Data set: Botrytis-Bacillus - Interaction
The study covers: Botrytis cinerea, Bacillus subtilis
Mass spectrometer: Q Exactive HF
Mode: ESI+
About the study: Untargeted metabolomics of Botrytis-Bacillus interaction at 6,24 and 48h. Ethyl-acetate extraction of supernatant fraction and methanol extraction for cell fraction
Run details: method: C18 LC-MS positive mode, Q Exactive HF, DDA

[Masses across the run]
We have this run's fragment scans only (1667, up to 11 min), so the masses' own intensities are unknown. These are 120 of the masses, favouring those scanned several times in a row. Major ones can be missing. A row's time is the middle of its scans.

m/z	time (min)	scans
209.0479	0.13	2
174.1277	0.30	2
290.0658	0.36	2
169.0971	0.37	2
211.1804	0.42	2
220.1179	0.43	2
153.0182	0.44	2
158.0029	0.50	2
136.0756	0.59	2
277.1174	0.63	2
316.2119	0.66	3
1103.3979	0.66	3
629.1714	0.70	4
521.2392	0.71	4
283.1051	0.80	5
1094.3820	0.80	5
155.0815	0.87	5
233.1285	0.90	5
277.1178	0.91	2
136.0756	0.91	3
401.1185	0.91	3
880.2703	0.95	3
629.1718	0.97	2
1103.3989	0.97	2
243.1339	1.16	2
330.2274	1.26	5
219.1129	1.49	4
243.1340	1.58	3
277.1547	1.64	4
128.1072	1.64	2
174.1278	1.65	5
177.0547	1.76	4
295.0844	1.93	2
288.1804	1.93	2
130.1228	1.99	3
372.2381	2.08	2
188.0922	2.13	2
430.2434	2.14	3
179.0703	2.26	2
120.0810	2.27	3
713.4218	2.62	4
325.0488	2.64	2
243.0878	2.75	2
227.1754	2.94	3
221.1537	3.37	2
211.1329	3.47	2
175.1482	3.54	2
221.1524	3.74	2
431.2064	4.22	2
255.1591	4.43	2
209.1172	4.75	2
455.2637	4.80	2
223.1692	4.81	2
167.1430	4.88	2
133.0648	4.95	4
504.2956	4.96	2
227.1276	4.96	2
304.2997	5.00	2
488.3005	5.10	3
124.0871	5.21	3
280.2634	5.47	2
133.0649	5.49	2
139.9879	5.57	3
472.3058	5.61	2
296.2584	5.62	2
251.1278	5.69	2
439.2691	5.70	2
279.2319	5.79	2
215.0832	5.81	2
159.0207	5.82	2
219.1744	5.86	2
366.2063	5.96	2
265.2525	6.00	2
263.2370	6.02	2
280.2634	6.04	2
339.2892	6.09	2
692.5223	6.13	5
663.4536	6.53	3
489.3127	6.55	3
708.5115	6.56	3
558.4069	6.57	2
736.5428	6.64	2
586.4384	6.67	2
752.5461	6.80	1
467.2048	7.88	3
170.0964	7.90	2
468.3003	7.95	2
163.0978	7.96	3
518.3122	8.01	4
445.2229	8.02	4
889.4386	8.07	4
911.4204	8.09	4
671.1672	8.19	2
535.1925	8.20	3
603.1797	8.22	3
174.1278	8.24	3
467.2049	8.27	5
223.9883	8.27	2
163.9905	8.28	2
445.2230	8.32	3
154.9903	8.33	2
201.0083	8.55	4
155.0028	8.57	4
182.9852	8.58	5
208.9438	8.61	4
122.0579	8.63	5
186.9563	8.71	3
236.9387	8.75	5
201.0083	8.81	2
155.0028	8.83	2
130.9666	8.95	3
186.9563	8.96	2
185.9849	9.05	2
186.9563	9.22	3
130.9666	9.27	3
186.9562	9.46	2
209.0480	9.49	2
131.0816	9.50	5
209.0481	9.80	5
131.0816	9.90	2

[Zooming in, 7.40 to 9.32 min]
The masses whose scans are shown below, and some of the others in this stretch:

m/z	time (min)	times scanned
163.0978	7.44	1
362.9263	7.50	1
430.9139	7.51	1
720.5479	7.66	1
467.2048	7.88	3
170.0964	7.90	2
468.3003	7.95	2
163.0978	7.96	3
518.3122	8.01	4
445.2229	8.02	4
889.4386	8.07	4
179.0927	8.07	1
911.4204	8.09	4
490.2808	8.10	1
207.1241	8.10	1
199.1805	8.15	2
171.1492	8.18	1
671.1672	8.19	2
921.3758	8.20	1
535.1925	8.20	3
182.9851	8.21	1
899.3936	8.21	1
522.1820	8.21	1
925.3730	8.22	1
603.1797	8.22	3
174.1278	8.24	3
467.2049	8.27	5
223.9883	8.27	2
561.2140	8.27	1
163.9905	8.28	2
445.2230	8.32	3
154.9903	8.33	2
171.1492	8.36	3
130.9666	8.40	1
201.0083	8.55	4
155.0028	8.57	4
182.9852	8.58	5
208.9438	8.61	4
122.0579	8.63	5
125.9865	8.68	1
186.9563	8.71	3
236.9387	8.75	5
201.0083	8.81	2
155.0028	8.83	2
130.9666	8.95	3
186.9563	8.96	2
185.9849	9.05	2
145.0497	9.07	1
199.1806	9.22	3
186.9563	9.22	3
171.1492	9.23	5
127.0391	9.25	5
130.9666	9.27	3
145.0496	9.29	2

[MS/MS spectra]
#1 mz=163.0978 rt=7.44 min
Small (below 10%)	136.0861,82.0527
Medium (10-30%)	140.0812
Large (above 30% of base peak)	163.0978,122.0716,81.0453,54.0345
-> Composition C8H11N4+; not identified further. (p = 1.00)

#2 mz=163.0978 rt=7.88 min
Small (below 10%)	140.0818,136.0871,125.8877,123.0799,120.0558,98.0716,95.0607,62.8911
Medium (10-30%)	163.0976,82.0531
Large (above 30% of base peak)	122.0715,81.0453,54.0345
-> Composition C8H11N4+; not identified further. (p = 1.00)

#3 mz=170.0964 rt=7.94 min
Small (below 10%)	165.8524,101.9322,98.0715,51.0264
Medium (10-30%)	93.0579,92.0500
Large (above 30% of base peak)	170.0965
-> Composition C12H12N+; not identified further. (p = 1.00) Likely class: Benzene and substituted derivatives.

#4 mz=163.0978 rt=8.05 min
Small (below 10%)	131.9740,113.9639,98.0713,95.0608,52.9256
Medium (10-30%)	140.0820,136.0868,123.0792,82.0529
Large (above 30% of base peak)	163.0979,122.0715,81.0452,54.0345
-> Composition C8H11N4+; not identified further. (p = 1.00)

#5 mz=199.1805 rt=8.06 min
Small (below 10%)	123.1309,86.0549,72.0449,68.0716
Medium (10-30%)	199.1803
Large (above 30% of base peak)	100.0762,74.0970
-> Likely formula C11H22N2O ([M+H]+, ion C11H23N2O+). (p = 0.94). Likely class: Organic carbonic acids and derivatives.
Candidates for C11H22N2O [M+H]+, with the chance of each: 3-cyclohexyl-1,1-diethylurea, CCN(CC)C(=O)NC1CCCCC1 20% | something else 80%

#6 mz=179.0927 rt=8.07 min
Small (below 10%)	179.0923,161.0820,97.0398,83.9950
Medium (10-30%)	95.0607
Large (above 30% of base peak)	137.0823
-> Peaks explained: 161.0820 C8H9N4+, 137.0823 C6H9N4+, 97.0398 C4H5N2O+, 95.0607 C5H7N2+. Composition C8H11N4O+; not identified further. (p = 1.00)

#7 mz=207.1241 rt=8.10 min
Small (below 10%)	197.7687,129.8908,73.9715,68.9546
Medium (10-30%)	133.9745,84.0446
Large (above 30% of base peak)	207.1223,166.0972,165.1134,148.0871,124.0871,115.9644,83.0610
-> Composition C10H15N4O+; not identified further. (p = 0.95)

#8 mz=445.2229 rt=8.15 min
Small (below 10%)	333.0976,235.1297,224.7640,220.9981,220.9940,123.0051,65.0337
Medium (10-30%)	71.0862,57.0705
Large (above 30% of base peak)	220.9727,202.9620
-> Peaks explained: 220.9727 C4H6NaO7S+, 202.9620 C4H4NaO6S+, 71.0862 C5H11+. Docusate, CCCCC(CC)COC(=O)CC(C(=O)OCC(CC)CCCC)S(=O)(=O)O; C20H38O7S, [M+Na]+. No standard was run. (p = 0.90). Likely class: Fatty Acyls.
Candidates for C20H38O7S [M+Na]+, with the chance of each: Docusate, CCCCC(CC)COC(=O)CC(C(=O)OCC(CC)CCCC)S(=O)(=O)O 90% | something else 10%

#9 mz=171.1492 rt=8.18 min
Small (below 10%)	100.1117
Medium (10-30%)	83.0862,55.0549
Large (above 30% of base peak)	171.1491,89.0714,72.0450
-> Likely formula C9H18N2O ([M+H]+, ion C9H19N2O+). (p = 0.90).
Candidates for C9H18N2O [M+H]+, with the chance of each: 3-Cyclohexyl-1,1-dimethylurea, CN(C)C(=O)NC1CCCCC1 28% | something else 72%

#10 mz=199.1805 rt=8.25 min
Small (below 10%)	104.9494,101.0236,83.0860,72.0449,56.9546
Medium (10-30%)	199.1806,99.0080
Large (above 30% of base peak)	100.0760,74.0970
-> Likely formula C11H22N2O ([M+H]+, ion C11H23N2O+). (p = 0.95). Likely class: Organic carbonic acids and derivatives.
Candidates for C11H22N2O [M+H]+, with the chance of each: 3-cyclohexyl-1,1-diethylurea, CCN(CC)C(=O)NC1CCCCC1 20% | something else 80%

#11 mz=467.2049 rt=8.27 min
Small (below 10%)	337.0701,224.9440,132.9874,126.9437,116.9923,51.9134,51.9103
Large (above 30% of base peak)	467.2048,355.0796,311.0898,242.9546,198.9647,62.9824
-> Tentative formulas, best first: C20H36O10P+, score 0.18.

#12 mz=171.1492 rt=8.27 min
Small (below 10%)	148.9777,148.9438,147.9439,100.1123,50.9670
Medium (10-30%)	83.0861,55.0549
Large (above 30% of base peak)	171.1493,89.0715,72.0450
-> Likely formula C9H18N2O ([M+H]+, ion C9H19N2O+). (p = 0.90).
Candidates for C9H18N2O [M+H]+, with the chance of each: 3-Cyclohexyl-1,1-dimethylurea, CN(C)C(=O)NC1CCCCC1 28% | something else 72%

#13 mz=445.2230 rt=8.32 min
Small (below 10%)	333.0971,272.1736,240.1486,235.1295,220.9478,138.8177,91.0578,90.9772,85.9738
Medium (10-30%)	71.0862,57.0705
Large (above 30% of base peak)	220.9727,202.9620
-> Docusate, CCCCC(CC)COC(=O)CC(C(=O)OCC(CC)CCCC)S(=O)(=O)O; C20H38O7S, [M+Na]+. No standard was run. (p = 0.90). Likely class: Fatty Acyls.
Candidates for C20H38O7S [M+Na]+, with the chance of each: Docusate, CCCCC(CC)COC(=O)CC(C(=O)OCC(CC)CCCC)S(=O)(=O)O 90% | something else 10%

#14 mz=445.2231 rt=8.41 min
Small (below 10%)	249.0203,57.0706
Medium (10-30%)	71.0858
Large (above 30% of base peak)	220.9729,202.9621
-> Docusate, CCCCC(CC)COC(=O)CC(C(=O)OCC(CC)CCCC)S(=O)(=O)O; C20H38O7S, [M+Na]+. No standard was run. (p = 0.90). Likely class: Fatty Acyls.
Candidates for C20H38O7S [M+Na]+, with the chance of each: Docusate, CCCCC(CC)COC(=O)CC(C(=O)OCC(CC)CCCC)S(=O)(=O)O 90% | something else 10%

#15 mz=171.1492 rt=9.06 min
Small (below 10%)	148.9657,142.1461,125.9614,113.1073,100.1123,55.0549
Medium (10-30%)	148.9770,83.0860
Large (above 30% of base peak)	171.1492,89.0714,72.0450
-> Likely formula C9H18N2O ([M+H]+, ion C9H19N2O+). (p = 0.90).
Candidates for C9H18N2O [M+H]+, with the chance of each: 3-Cyclohexyl-1,1-dimethylurea, CN(C)C(=O)NC1CCCCC1 28% | something else 72%

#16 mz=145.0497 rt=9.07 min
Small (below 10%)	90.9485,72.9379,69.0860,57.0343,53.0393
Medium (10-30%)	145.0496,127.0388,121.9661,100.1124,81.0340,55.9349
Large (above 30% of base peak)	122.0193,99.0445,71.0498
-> Composition C6H9O4+; not identified further. Possibly formed in the source. (p = 1.00)

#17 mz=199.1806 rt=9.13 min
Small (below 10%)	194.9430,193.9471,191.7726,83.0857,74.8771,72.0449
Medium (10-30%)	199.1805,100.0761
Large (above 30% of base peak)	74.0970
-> Likely formula C11H22N2O ([M+H]+, ion C11H23N2O+). (p = 0.95). Likely class: Organic carbonic acids and derivatives.
Candidates for C11H22N2O [M+H]+, with the chance of each: 3-cyclohexyl-1,1-diethylurea, CCN(CC)C(=O)NC1CCCCC1 20% | something else 80%

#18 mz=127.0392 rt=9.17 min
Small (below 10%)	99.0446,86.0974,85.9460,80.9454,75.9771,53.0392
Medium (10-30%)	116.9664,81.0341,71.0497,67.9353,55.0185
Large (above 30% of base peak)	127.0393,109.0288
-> Composition C6H7O3+; not identified further. (p = 1.00)

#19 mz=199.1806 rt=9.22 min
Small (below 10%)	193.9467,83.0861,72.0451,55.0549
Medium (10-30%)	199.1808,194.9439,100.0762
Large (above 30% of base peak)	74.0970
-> Likely formula C11H22N2O ([M+H]+, ion C11H23N2O+). (p = 0.95). Likely class: Organic carbonic acids and derivatives.
Candidates for C11H22N2O [M+H]+, with the chance of each: 3-cyclohexyl-1,1-diethylurea, CCN(CC)C(=O)NC1CCCCC1 20% | something else 80%

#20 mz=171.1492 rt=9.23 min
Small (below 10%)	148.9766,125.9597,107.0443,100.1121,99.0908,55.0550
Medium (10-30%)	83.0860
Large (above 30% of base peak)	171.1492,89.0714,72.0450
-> Likely formula C9H18N2O ([M+H]+, ion C9H19N2O+). (p = 0.90).
Candidates for C9H18N2O [M+H]+, with the chance of each: 3-Cyclohexyl-1,1-dimethylurea, CN(C)C(=O)NC1CCCCC1 28% | something else 72%

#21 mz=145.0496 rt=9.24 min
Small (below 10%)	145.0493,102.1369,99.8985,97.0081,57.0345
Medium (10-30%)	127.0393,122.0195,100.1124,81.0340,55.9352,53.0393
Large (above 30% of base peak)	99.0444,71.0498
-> Composition C6H9O4+; not identified further. Possibly formed in the source. (p = 1.00)

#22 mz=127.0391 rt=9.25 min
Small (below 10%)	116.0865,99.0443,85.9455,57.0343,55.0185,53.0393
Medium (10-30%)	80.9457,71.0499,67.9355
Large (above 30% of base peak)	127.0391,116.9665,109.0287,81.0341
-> Fragment formulas: 109.0287 C6H5O2+, 81.0341 C5H5O+, 71.0499 C4H7O+. Composition C6H7O3+; not identified further. (p = 1.00)

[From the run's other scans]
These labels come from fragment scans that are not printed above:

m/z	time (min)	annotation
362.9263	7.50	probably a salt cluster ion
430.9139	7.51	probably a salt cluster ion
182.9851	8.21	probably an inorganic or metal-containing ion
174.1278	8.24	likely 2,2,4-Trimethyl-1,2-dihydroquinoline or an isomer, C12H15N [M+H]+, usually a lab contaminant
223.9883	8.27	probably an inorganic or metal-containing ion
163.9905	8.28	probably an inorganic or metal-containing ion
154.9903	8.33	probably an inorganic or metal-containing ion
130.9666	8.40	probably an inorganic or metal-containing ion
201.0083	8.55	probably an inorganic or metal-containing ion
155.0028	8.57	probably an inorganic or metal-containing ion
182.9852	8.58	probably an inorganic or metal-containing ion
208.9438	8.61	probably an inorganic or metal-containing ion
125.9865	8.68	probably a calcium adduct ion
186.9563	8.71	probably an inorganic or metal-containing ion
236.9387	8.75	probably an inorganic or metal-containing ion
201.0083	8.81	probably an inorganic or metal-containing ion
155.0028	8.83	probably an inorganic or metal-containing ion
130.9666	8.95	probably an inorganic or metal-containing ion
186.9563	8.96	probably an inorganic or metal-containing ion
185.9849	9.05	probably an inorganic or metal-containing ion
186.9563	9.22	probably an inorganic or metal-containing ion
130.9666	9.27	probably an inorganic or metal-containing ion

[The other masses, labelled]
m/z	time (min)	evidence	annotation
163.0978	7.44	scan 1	C8H11N4+
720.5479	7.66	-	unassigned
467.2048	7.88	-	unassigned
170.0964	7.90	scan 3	C12H12N+
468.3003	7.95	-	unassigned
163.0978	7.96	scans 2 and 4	C8H11N4+
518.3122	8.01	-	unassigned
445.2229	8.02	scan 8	Docusate, C20H38O7S [M+Na]+, usually a lab contaminant
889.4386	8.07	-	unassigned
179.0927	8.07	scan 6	C8H11N4O+
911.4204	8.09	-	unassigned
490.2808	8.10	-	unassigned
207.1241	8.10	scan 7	C10H15N4O+
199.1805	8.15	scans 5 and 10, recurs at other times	probably C11H22N2O [M+H]+ (perhaps background, or a peak's tail)
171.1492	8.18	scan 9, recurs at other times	probably C9H18N2O [M+H]+ (perhaps background, or a peak's tail)
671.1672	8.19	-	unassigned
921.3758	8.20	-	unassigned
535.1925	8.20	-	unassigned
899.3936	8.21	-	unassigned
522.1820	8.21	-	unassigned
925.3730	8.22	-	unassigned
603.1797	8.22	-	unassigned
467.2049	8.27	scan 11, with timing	probably [M+2Na-H]+ of the molecule that gives 445.2230 (Docusate), usually a lab contaminant
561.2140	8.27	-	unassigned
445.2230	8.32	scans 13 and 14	Docusate, C20H38O7S [M+Na]+, usually a lab contaminant
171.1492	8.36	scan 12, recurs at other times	probably C9H18N2O [M+H]+ (perhaps background, or a peak's tail)
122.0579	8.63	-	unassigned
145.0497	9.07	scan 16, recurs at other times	C6H9O4+ (perhaps background, or a peak's tail)
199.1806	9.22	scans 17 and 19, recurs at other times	probably C11H22N2O [M+H]+ (perhaps background, or a peak's tail)
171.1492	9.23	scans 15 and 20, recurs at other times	probably C9H18N2O [M+H]+ (perhaps background, or a peak's tail)
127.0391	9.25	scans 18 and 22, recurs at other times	C6H7O3+ (perhaps background, or a peak's tail)
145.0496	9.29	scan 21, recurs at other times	C6H9O4+ (perhaps background, or a peak's tail)

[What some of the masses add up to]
- At 8.32 min, 2 masses probably come from one molecule, Docusate (C20H38O7S), usually a lab contaminant: 445.2230 [M+Na]+ and 467.2049 [M+2Na-H]+.